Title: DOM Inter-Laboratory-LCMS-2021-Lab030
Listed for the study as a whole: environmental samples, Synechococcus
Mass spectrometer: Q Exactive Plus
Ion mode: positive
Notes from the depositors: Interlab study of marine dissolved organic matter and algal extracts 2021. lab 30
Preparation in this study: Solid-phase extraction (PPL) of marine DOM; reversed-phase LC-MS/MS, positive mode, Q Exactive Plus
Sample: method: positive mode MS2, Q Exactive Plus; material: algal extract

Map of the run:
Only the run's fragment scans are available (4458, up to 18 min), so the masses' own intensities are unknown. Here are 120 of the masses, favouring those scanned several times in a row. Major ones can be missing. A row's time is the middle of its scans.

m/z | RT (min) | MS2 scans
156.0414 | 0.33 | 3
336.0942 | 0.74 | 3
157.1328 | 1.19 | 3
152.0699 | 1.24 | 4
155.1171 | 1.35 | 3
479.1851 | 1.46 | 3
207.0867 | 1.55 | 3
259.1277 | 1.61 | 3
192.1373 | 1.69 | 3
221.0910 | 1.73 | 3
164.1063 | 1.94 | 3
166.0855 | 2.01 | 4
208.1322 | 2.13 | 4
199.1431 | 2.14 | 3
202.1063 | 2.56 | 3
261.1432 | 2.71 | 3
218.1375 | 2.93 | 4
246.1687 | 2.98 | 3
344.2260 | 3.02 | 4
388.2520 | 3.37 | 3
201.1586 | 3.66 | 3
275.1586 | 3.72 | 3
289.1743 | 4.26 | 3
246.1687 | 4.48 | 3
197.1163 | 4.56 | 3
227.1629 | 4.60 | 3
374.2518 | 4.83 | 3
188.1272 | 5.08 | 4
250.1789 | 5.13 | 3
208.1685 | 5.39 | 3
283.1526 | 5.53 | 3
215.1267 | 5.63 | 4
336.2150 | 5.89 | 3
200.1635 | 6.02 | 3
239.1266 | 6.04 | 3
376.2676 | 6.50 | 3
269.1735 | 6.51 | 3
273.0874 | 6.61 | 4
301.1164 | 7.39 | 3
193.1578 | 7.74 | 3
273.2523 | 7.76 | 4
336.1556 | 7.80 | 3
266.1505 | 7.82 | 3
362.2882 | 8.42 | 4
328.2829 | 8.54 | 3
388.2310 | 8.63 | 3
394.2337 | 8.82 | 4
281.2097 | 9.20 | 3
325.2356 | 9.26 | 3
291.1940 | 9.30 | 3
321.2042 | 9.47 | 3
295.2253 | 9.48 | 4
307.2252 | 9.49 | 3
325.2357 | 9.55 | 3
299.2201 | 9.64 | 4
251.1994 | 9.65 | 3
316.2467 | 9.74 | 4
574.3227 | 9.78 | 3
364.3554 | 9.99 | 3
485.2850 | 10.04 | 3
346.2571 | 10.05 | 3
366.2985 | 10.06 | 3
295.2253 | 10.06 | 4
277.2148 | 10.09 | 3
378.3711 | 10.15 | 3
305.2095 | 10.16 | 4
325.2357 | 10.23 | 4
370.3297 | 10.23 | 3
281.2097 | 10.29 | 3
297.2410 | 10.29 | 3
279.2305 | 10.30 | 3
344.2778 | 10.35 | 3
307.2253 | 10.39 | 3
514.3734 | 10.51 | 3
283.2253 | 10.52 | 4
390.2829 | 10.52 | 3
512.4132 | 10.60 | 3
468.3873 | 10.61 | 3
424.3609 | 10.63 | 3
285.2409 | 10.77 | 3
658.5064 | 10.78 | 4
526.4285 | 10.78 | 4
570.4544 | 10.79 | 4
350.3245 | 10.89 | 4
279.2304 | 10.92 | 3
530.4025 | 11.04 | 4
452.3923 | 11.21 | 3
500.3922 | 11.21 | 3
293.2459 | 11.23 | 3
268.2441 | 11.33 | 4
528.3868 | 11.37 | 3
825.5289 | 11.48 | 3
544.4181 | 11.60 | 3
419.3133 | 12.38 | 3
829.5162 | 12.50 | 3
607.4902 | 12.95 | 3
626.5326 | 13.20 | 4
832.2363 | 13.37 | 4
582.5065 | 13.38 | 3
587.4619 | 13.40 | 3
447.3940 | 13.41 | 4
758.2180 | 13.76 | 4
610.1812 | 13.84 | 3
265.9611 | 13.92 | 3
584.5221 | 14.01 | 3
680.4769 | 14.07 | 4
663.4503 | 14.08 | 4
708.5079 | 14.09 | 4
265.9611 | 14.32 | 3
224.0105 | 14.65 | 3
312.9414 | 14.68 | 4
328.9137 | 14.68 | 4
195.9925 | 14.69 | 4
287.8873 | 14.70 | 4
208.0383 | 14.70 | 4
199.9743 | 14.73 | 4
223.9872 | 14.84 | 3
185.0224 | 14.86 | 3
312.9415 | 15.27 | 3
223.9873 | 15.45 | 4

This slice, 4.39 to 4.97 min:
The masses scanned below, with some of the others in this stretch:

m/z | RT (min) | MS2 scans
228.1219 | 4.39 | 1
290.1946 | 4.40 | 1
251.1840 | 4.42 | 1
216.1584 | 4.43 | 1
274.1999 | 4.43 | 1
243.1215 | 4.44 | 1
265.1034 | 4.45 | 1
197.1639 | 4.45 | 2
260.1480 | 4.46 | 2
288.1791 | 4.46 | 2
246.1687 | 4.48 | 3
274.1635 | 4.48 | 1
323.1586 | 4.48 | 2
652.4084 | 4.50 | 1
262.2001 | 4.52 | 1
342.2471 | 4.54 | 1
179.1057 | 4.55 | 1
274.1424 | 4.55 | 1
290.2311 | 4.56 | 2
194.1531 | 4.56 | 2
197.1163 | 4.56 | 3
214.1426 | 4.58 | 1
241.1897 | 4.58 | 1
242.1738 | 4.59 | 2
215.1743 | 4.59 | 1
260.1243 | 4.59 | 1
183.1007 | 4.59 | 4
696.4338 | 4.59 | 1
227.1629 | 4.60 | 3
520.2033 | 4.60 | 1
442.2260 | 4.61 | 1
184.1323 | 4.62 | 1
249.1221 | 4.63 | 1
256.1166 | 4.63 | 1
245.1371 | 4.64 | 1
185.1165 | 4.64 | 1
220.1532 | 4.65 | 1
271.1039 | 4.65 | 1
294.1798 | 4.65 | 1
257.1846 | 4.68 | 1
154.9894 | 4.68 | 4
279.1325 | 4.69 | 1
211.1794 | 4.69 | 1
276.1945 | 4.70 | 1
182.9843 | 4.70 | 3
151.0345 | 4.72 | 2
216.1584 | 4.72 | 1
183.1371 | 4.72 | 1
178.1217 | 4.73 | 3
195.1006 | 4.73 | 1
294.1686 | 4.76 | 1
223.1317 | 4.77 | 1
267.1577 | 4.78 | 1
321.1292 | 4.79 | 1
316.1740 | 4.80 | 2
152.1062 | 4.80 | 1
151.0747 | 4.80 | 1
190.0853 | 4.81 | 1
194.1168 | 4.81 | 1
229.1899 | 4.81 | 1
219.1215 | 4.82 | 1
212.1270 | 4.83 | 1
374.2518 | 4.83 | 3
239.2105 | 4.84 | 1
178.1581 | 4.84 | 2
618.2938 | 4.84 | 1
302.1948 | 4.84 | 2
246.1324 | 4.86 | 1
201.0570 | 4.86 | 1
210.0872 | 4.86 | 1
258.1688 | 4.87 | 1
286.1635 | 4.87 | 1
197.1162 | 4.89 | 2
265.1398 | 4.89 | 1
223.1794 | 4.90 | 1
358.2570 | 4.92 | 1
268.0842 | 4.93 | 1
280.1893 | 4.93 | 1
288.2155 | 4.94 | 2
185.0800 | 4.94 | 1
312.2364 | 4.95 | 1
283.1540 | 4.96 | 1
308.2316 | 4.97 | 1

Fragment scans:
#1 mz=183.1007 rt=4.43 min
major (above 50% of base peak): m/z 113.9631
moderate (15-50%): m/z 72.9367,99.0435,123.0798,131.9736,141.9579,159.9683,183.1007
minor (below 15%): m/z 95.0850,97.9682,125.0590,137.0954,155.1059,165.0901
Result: Reads as inorganic or metal-containing ion. Confidence 0.80.

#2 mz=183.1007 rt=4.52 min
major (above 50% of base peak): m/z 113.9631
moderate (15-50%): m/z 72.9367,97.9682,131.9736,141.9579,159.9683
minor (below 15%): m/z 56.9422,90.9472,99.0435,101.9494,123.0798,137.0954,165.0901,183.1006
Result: Composition C10H15O3+; not identified further. May be an in-source fragment. Some main peaks are unassigned, so the spectrum may be mixed.

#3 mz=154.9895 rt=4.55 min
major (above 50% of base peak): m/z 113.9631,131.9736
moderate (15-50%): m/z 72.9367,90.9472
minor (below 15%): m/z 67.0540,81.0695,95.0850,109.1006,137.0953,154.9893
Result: Reads as inorganic or metal-containing ion. Confidence 0.80.

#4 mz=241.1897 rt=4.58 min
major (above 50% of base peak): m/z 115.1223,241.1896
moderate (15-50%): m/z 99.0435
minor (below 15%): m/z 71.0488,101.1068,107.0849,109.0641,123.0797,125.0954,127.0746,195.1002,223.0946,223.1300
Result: Composition C13H25N2O2+; not identified further. Confidence 0.92.
Assigned peaks:
  71.0488 C4H7O+
  99.0435 C5H7O2+
  101.1068 C5H13N2+
  107.0849 C8H11+
  109.0641 C7H9O+
  115.1223 C6H15N2+
  123.0797 C8H11O+
  125.0954 C8H13O+
  127.0746 C7H11O2+
  241.1896 C13H25N2O2+ (precursor)

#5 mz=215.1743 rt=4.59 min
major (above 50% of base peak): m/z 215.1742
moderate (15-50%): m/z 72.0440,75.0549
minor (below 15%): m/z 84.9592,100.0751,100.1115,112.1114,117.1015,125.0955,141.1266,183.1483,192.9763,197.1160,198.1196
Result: Composition C11H23N2O2+; not identified further. Confidence 0.95.
Assigned peaks:
  72.0440 C3H6NO+
  75.0549 C2H7N2O+
  100.0751 C5H10NO+
  100.1115 C6H14N+
  112.1114 C7H14N+
  117.1015 C5H13N2O+ (loss of C6H10O)
  125.0955 C8H13O+ (loss of C3H10N2O)
  141.1266 C9H17O+ (loss of C2H6N2O)
  183.1483 C10H19N2O+ (loss of CH4O)
  215.1742 C11H23N2O2+ (precursor)

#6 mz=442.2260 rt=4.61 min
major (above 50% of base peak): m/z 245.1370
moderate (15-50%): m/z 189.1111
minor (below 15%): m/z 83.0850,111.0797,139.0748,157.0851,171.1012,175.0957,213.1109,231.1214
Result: C18H36NO11+; most likely C18H32O11 as [M+NH4]+. No structure assigned. Confidence 0.99.
Assigned peaks:
  83.0850 C6H11+
  111.0797 C7H11O+
  139.0748 C8H11O2+
  157.0851 C8H13O3+
  171.1012 C9H15O3+
  175.0957 C8H15O4+
  189.1111 C9H17O4+
  213.1109 C11H17O4+
  231.1214 C11H19O5+
  245.1370 C12H21O5+

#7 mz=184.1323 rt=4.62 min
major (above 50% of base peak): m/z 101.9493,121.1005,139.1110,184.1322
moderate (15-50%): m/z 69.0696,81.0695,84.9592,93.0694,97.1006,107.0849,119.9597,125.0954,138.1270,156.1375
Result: Composition C10H18NO2+; not identified further. Confidence 1.00.
Assigned peaks:
  69.0696 C5H9+
  81.0695 C6H9+
  93.0694 C7H9+ (loss of C3H9NO2)
  97.1006 C7H13+ (loss of C3H5NO2)
  107.0849 C8H11+ (loss of C2H7NO2)
  121.1005 C9H13+ (loss of CH5NO2)
  125.0954 C8H13O+ (loss of C2H5NO)
  138.1270 C9H16N+ (loss of CH2O2)
  139.1110 C9H15O+ (loss of CH3NO)
  156.1375 C9H18NO+ (loss of CO)
  184.1322 C10H18NO2+ (precursor)

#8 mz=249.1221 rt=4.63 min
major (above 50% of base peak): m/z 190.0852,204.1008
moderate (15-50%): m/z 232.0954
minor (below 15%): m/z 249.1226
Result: C13H17N2O3+; most likely C13H16N2O3 as [M+H]+. No structure assigned. Confidence 0.93.
Assigned peaks:
  190.0852 C11H12NO2+ (loss of C2H5NO)
  204.1008 C12H14NO2+ (loss of CH3NO)
  232.0954 C13H14NO3+ (loss of NH3)
  249.1226 C13H17N2O3+ (precursor)
Chance of each structure for C13H16N2O3 [M+H]+:
  2-(5-methoxy-1,3-dimethyl-2-oxoindol-3-yl)acetamide, COc1ccc2c(c1)C(C)(CC(N)=O)C(=O)N2C (0.30)
  other (0.70)

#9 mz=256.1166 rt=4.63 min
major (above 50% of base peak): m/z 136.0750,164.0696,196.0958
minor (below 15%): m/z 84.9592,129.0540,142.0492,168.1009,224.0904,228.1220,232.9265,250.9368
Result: Composition C12H18NO5+; not identified further. Confidence 1.00. Likely class: Carboxylic acids and derivatives.
Assigned peaks:
  129.0540 C6H9O3+
  136.0750 C8H10NO+
  142.0492 C6H8NO3+
  164.0696 C9H10NO2+ (loss of C3H8O3)
  168.1009 C9H14NO2+ (loss of C3H4O3)
  196.0958 C10H14NO3+ (loss of C2H4O2)
  224.0904 C11H14NO4+ (loss of CH4O)
  228.1220 C11H18NO4+ (loss of CO)

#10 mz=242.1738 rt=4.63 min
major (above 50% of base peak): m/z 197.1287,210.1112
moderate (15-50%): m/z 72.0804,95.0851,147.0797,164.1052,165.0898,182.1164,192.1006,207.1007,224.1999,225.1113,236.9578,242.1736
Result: Tentative composition C13H24NO3+. Another ion of the same compound would help confirm this. Confidence 0.82.
Assigned peaks:
  95.0851 C7H11+
  147.0797 C10H11O+
  164.1052 C10H14NO+
  165.0898 C10H13O2+
  182.1164 C10H16NO2+ (loss of C3H8O)
  242.1736 C13H24NO3+ (precursor)

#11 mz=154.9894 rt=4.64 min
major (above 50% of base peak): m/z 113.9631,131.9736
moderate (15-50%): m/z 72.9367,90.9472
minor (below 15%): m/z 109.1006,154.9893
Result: Reads as inorganic or metal-containing ion. Confidence 0.80.

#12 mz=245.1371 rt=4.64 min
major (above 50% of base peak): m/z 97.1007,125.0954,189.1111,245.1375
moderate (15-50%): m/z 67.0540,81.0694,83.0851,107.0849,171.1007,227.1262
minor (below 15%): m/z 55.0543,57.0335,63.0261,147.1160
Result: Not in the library, but it fragments like Diethyl 2-methyl-3-oxosuccinate (CCOC(=O)C(=O)C(C)C(=O)OCC) offset by +42.0470 = +C3H6. Likely C12H20O5, observed as [M+H]+. Treat the relationship as a lead only.
Assigned peaks:
  55.0543 C4H7+
  57.0335 C3H5O+
  67.0540 C5H7+
  81.0694 C6H9+
  83.0851 C6H11+
  97.1007 C7H13+
  107.0849 C8H11+
  125.0954 C8H13O+
  171.1007 C9H15O3+ (loss of C3H6O2)
  189.1111 C9H17O4+ (loss of C3H4O)
  245.1375 C12H21O5+ (precursor)

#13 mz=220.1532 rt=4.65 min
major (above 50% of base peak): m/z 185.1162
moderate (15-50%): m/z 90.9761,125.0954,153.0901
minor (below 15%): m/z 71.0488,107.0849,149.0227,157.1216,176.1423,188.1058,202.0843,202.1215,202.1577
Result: C10H22NO4+; most likely C10H18O4 as [M+NH4]+. No structure assigned. Confidence 0.99.
Assigned peaks:
  71.0488 C4H7O+
  107.0849 C8H11+
  125.0954 C8H13O+
  153.0901 C9H13O2+
  157.1216 C9H17O2+ (loss of CH5NO2)
  185.1162 C10H17O3+ (loss of H2O + NH3)

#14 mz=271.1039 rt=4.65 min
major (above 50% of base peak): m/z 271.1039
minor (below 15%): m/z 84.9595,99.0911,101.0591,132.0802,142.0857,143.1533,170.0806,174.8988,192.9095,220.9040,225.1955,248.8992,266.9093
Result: Comes out with scan 8, and together they fit one molecule, C13H16N2O3, as [M+H]+ there and [M+Na]+ here. So this ion is probably C13H16N2NaO3+.

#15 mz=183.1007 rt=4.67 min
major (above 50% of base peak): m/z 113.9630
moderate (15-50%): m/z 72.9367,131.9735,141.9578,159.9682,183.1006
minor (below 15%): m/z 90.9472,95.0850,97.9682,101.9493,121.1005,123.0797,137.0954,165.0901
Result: Reads as inorganic or metal-containing ion. Confidence 0.80.

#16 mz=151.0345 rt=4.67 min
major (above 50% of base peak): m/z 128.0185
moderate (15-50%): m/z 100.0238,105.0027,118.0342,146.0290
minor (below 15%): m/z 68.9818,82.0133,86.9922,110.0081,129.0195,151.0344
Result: Reads as magnesium adduct ion (MgC5H7N2O2+). Confidence 0.79.

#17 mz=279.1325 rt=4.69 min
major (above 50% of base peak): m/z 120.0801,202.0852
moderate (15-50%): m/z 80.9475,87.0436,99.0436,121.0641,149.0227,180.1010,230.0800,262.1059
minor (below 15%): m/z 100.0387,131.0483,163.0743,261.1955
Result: Tentative composition C14H19N2O4+. Confidence 0.79.
Assigned peaks:
  87.0436 C4H7O2+
  99.0436 C5H7O2+
  100.0387 C4H6NO2+
  120.0801 C8H10N+
  121.0641 C8H9O+
  131.0483 C9H7O+
  149.0227 C8H5O3+
  163.0743 C10H11O2+
  180.1010 C10H14NO2+ (loss of C4H5NO2)
  202.0852 C12H12NO2+ (loss of C2H7NO2)
  230.0800 C13H12NO3+
  262.1059 C14H16NO4+ (loss of NH3)

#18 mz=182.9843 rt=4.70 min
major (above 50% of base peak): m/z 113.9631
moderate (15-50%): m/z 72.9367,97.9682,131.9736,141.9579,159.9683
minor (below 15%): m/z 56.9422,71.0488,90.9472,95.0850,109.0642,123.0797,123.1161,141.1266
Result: Reads as inorganic or metal-containing ion. Confidence 0.80.

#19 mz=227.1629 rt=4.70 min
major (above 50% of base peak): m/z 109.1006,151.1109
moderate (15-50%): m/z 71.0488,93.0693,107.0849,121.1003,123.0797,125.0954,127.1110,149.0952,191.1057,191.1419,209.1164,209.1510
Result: C13H23O3+; most likely C13H22O3 as [M+H]+. No structure assigned. Confidence 0.93.
Assigned peaks:
  71.0488 C4H7O+
  93.0693 C7H9+
  107.0849 C8H11+
  109.1006 C8H13+
  121.1003 C9H13+
  123.0797 C8H11O+
  125.0954 C8H13O+
  127.1110 C8H15O+
  149.0952 C10H13O+
  151.1109 C10H15O+ (loss of C3H8O2)
  191.1419 C13H19O+ (loss of 2 H2O)

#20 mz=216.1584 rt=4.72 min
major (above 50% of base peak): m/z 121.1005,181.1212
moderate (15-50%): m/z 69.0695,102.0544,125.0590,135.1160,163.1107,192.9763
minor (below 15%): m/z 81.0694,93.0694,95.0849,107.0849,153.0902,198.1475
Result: Composition C11H22NO3+; not identified further. Confidence 1.00.
Assigned peaks:
  69.0695 C5H9+
  81.0694 C6H9+
  93.0694 C7H9+
  95.0849 C7H11+
  107.0849 C8H11+
  121.1005 C9H13+
  135.1160 C10H15+
  153.0902 C9H13O2+
  163.1107 C11H15O+ (loss of 2 H2O + NH3)
  181.1212 C11H17O2+ (loss of H2O + NH3)
  198.1475 C11H20NO2+ (loss of H2O)

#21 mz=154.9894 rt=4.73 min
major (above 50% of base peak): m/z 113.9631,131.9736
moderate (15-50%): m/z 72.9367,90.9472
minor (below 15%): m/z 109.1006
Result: Reads as inorganic or metal-containing ion. Confidence 0.80.

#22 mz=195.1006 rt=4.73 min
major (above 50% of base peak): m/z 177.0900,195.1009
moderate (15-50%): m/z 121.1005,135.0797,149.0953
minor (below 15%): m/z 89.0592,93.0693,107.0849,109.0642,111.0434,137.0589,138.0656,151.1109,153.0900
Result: C11H15O3+; most likely C11H14O3 as [M+H]+. No structure assigned. Confidence 0.92.
Assigned peaks:
  93.0693 C7H9+
  107.0849 C8H11+ (loss of C3H4O3)
  109.0642 C7H9O+ (loss of C4H6O2)
  111.0434 C6H7O2+ (loss of C5H8O)
  121.1005 C9H13+ (loss of C2H2O3)
  135.0797 C9H11O+ (loss of C2H4O2)
  137.0589 C8H9O2+ (loss of C3H6O)
  149.0953 C10H13O+ (loss of CH2O2)
  151.1109 C10H15O+ (loss of CO2)
  153.0900 C9H13O2+ (loss of C2H2O)
  177.0900 C11H13O2+ (loss of H2O)
  195.1009 C11H15O3+ (precursor)
Chance of each structure for C11H14O3 [M+H]+:
  Dehydrololiolide, (R)-, CC1(C)CC(=O)CC2(C)OC(=O)C=C12 (0.27)
  other (0.73)

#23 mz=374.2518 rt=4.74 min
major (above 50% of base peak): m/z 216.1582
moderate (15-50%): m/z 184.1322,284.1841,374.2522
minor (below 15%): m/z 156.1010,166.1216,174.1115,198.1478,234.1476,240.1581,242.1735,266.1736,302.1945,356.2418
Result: C19H36NO6+; most likely C19H35NO6 as [M+H]+. No structure assigned. Confidence 0.88.
Assigned peaks:
  156.1010 C8H14NO2+
  166.1216 C10H16NO+
  174.1115 C8H16NO3+
  184.1322 C10H18NO2+
  198.1478 C11H20NO2+
  216.1582 C11H22NO3+
  240.1581 C13H22NO3+
  242.1735 C13H24NO3+
  284.1841 C15H26NO4+ (loss of C4H10O2)
  302.1945 C15H28NO5+ (loss of C4H8O)
  356.2418 C19H34NO5+ (loss of H2O)
  374.2522 C19H36NO6+ (precursor)

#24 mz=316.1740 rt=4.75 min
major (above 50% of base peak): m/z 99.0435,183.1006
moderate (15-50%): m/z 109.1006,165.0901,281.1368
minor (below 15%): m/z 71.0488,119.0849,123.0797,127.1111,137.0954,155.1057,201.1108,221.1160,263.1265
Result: Composition C15H26NO6+; not identified further. Confidence 1.00.
Assigned peaks:
  71.0488 C4H7O+
  99.0435 C5H7O2+
  109.1006 C8H13+
  119.0849 C9H11+
  123.0797 C8H11O+
  127.1111 C8H15O+
  137.0954 C9H13O+
  155.1057 C9H15O2+
  165.0901 C10H13O2+
  183.1006 C10H15O3+
  201.1108 C10H17O4+
  221.1160 C13H17O3+
  263.1265 C15H19O4+ (loss of 2 H2O + NH3)
  281.1368 C15H21O5+ (loss of H2O + NH3)

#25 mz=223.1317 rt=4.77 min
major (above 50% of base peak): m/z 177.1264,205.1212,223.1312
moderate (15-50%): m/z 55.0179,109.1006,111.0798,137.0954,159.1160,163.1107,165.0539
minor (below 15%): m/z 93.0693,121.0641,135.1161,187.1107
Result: Composition C13H19O3+; not identified further. Confidence 1.00.
Assigned peaks:
  55.0179 C3H3O+
  93.0693 C7H9+
  109.1006 C8H13+
  111.0798 C7H11O+
  121.0641 C8H9O+
  135.1161 C10H15+ (loss of C3H4O3)
  137.0954 C9H13O+ (loss of C4H6O2)
  159.1160 C12H15+ (loss of CH2O2 + H2O)
  163.1107 C11H15O+ (loss of C2H4O2)
  165.0539 C9H9O3+ (loss of C4H10)
  177.1264 C12H17O+ (loss of CH2O2)
  187.1107 C13H15O+ (loss of 2 H2O)
  205.1212 C13H17O2+ (loss of H2O)
  223.1312 C13H19O3+ (precursor)

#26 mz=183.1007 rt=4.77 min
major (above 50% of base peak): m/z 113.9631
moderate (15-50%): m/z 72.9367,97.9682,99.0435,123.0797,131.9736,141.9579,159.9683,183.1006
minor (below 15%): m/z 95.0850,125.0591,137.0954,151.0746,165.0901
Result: C10H15O3+; most likely C10H14O3 as [M+H]+. No structure assigned. Some main peaks are unassigned, so the spectrum may be mixed.

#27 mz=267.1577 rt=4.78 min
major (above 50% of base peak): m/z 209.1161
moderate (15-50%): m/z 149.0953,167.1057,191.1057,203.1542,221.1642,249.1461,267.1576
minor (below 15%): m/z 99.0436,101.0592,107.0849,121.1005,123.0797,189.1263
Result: Composition C15H23O4+; not identified further. Confidence 1.00.
Assigned peaks:
  99.0436 C5H7O2+
  101.0592 C5H9O2+
  107.0849 C8H11+
  121.1005 C9H13+
  123.0797 C8H11O+
  149.0953 C10H13O+
  167.1057 C10H15O2+
  189.1263 C13H17O+ (loss of C2H6O3)
  191.1057 C12H15O2+ (loss of C3H8O2)
  209.1161 C12H17O3+ (loss of C3H6O)
  267.1576 C15H23O4+ (precursor)

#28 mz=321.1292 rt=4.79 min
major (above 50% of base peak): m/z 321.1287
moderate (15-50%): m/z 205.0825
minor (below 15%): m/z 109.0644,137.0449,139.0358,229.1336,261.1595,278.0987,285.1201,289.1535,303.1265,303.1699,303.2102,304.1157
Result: C15H22NaO6+; most likely C15H22O6 as [M+Na]+. No structure assigned.

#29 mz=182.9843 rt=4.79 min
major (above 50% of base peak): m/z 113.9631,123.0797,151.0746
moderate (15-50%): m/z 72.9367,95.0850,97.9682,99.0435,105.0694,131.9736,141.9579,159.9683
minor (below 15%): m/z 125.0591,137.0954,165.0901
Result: Reads as iron adduct ion (FeC5H7N2O2+). This scan alone may not settle the call. Confidence 0.92.

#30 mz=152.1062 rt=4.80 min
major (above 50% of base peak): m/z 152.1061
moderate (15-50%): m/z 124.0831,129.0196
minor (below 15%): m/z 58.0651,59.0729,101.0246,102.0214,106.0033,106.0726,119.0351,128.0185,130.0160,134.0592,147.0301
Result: Tentative composition C9H14NO+.

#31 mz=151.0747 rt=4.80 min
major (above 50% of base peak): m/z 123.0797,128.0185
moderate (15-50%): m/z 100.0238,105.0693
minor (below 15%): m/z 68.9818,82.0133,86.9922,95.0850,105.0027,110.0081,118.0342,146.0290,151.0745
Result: Composition C9H11O2+; not identified further. Confidence 0.96.
Assigned peaks:
  95.0850 C7H11+ (loss of C2O2)
  105.0693 C8H9+ (loss of CH2O2)
  123.0797 C8H11O+ (loss of CO)
  151.0745 C9H11O2+ (precursor)

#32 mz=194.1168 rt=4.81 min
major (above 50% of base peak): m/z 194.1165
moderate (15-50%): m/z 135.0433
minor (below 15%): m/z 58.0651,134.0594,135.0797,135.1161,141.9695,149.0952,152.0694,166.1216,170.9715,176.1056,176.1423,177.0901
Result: C11H16NO2+; most likely C11H15NO2 as [M+H]+. No structure assigned. Confidence 0.72.
Assigned peaks:
  58.0651 C3H8N+
  134.0594 C8H8NO+ (loss of C3H8O)
  135.0433 C8H7O2+ (loss of C3H9N)
  135.0797 C9H11O+ (loss of C2H5NO)
  135.1161 C10H15+ (loss of CHNO2)
  149.0952 C10H13O+ (loss of CH3NO)
  152.0694 C8H10NO2+ (loss of C3H6)
  166.1216 C10H16NO+ (loss of CO)
  176.1056 C11H14NO+ (loss of H2O)
  177.0901 C11H13O2+ (loss of NH3)
  194.1165 C11H16NO2+ (precursor)

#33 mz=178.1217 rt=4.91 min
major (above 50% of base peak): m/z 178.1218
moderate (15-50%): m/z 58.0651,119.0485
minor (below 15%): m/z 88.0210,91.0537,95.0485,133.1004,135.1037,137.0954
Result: Composition C11H16NO+; not identified further. Confidence 1.00.
Assigned peaks:
  58.0651 C3H8N+
  91.0537 C7H7+ (loss of C4H9NO)
  95.0485 C6H7O+ (loss of C5H9N)
  119.0485 C8H7O+ (loss of C3H9N)
  133.1004 C10H13+ (loss of CH3NO)
  137.0954 C9H13O+ (loss of C2H3N)
  178.1218 C11H16NO+ (precursor)
Chance of each structure for C11H16NO [M]+:
  (3-formylphenyl)methyl-trimethylazanium, C[N+](C)(C)Cc1cccc(C=O)c1 (0.17)
  (2-formylphenyl)methyl-trimethylazanium, C[N+](C)(C)Cc1ccccc1C=O (0.17)
  trimethyl(phenacyl)azanium, C[N+](C)(C)CC(=O)c1ccccc1 (0.16)
  (4-formylphenyl)methyl-trimethylazanium, C[N+](C)(C)Cc1ccc(C=O)cc1 (0.04)
  other (0.46)

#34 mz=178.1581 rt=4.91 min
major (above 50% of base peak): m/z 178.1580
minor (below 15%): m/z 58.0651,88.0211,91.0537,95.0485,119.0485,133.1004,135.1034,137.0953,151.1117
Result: Tentative composition C12H20N+.

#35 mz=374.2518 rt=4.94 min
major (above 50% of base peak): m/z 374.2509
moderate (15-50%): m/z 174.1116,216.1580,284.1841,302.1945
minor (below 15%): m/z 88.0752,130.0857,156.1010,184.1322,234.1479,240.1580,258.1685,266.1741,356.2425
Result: C19H36NO6+; most likely C19H35NO6 as [M+H]+. No structure assigned. Confidence 0.76.
Assigned peaks:
  88.0752 C4H10NO+
  130.0857 C6H12NO2+
  156.1010 C8H14NO2+
  174.1116 C8H16NO3+
  184.1322 C10H18NO2+
  216.1580 C11H22NO3+
  240.1580 C13H22NO3+
  258.1685 C13H24NO4+
  284.1841 C15H26NO4+ (loss of C4H10O2)
  302.1945 C15H28NO5+ (loss of C4H8O)
  374.2509 C19H36NO6+ (precursor)

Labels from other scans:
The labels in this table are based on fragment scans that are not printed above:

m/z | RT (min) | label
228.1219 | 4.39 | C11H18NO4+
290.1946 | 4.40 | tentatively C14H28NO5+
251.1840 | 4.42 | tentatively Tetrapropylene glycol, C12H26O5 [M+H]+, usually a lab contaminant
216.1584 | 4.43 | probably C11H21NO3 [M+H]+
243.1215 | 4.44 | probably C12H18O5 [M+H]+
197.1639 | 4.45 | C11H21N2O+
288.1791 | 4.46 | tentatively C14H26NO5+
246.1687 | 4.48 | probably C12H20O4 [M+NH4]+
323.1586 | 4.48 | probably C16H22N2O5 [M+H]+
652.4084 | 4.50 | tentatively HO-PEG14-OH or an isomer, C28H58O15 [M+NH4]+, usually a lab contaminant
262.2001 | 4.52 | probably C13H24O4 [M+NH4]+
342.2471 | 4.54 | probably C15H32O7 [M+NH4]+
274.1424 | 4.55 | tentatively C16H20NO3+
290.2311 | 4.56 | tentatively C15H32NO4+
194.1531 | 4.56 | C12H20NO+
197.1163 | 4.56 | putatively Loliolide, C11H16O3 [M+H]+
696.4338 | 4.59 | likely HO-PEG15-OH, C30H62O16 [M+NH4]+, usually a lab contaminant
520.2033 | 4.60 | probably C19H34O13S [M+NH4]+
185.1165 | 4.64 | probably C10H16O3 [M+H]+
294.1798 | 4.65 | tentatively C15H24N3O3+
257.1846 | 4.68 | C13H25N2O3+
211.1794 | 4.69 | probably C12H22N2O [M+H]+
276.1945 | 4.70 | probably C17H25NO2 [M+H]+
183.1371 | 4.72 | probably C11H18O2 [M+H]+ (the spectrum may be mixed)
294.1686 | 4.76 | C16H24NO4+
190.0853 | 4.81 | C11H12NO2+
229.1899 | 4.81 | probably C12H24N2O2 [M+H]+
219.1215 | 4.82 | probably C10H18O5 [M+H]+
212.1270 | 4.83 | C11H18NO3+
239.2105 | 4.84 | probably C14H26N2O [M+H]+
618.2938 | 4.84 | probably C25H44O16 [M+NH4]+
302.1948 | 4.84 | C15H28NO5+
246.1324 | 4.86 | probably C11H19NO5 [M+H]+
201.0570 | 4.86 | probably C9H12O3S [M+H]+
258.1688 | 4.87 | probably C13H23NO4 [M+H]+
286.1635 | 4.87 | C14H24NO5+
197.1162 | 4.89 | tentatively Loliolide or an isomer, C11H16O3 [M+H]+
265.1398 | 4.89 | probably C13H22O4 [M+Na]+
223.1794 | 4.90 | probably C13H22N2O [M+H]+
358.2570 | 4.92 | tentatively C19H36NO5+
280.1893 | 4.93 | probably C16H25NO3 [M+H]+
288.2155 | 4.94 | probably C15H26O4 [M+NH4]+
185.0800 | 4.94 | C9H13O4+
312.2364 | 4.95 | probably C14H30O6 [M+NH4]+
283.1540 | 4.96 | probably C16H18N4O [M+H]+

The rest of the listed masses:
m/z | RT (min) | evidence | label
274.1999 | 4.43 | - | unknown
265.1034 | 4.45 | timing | probably [M+Na]+ of the molecule that gives 243.1215 (C12H18O5)
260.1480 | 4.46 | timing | probably [M+NH4]+ of the molecule that gives 243.1215 (C12H18O5)
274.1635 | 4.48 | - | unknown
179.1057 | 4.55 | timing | probably [M+H-H2O]+ of the molecule that gives 197.1163 (putatively Loliolide)
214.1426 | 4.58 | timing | probably [M+NH4]+ of the molecule that gives 197.1163 (putatively Loliolide)
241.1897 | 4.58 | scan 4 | C13H25N2O2+
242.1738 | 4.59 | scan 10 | tentatively C13H24NO3+
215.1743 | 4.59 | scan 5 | C11H23N2O2+
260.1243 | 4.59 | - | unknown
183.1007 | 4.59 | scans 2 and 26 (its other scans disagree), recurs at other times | probably C10H14O3 [M+H]+ (the spectrum may be mixed) (perhaps background, or a peak's tail)
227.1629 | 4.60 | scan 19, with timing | probably [M+H-H2O]+ of the molecule that gives 262.2001 (C13H24O4)
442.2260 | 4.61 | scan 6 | probably C18H32O11 [M+NH4]+
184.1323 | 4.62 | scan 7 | C10H18NO2+
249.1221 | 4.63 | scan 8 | probably C13H16N2O3 [M+H]+
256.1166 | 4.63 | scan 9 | C12H18NO5+
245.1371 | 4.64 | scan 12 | probably C12H20O5 [M+H]+
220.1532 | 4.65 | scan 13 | probably C10H18O4 [M+NH4]+
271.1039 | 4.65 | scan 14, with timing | probably [M+Na]+ of the molecule that gives 249.1221 (C13H16N2O3)
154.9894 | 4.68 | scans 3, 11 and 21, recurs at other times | probably an inorganic or metal-containing ion (perhaps background, or a peak's tail)
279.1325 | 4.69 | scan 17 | tentatively C14H19N2O4+
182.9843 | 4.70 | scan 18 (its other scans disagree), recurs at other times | probably an inorganic or metal-containing ion (perhaps background, or a peak's tail)
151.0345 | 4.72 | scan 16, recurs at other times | probably a magnesium adduct ion (perhaps background, or a peak's tail)
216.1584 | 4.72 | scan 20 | C11H22NO3+
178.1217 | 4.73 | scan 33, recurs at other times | C11H16NO+ (perhaps background, or a peak's tail)
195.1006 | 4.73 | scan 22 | probably C11H14O3 [M+H]+
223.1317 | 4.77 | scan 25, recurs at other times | C13H19O3+ (perhaps background, or a peak's tail)
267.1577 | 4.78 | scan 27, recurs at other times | C15H23O4+ (perhaps background, or a peak's tail)
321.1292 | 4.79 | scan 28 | probably C15H22O6 [M+Na]+
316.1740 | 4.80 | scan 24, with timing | probably [M+NH4]+ of the molecule that gives 321.1292 (C15H22O6)
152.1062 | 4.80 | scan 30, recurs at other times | tentatively C9H14NO+ (perhaps background, or a peak's tail)
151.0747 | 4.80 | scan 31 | C9H11O2+
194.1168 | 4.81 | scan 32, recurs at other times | probably C11H15NO2 [M+H]+ (perhaps background, or a peak's tail)
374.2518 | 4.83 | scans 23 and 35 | probably C19H35NO6 [M+H]+
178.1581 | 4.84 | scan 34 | tentatively C12H20N+
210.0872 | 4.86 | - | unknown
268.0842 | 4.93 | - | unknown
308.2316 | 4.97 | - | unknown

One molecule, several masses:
- At 4.44 min, 3 masses probably come from one molecule, C12H18O5: 243.1215 [M+H]+, 265.1034 [M+Na]+ and 260.1480 [M+NH4]+.
- At 4.52 min, 2 masses probably come from one molecule, C13H24O4: 262.2001 [M+NH4]+ and 227.1629 [M+H-H2O]+.
- At 4.56 min, 3 masses probably come from one molecule, putatively Loliolide (C11H16O3): 197.1163 [M+H]+, 214.1426 [M+NH4]+ and 179.1057 [M+H-H2O]+.
- At 4.63 min, 2 masses probably come from one molecule, C13H16N2O3: 249.1221 [M+H]+ and 271.1039 [M+Na]+.
- At 4.79 min, 2 masses probably come from one molecule, C15H22O6: 321.1292 [M+Na]+ and 316.1740 [M+NH4]+.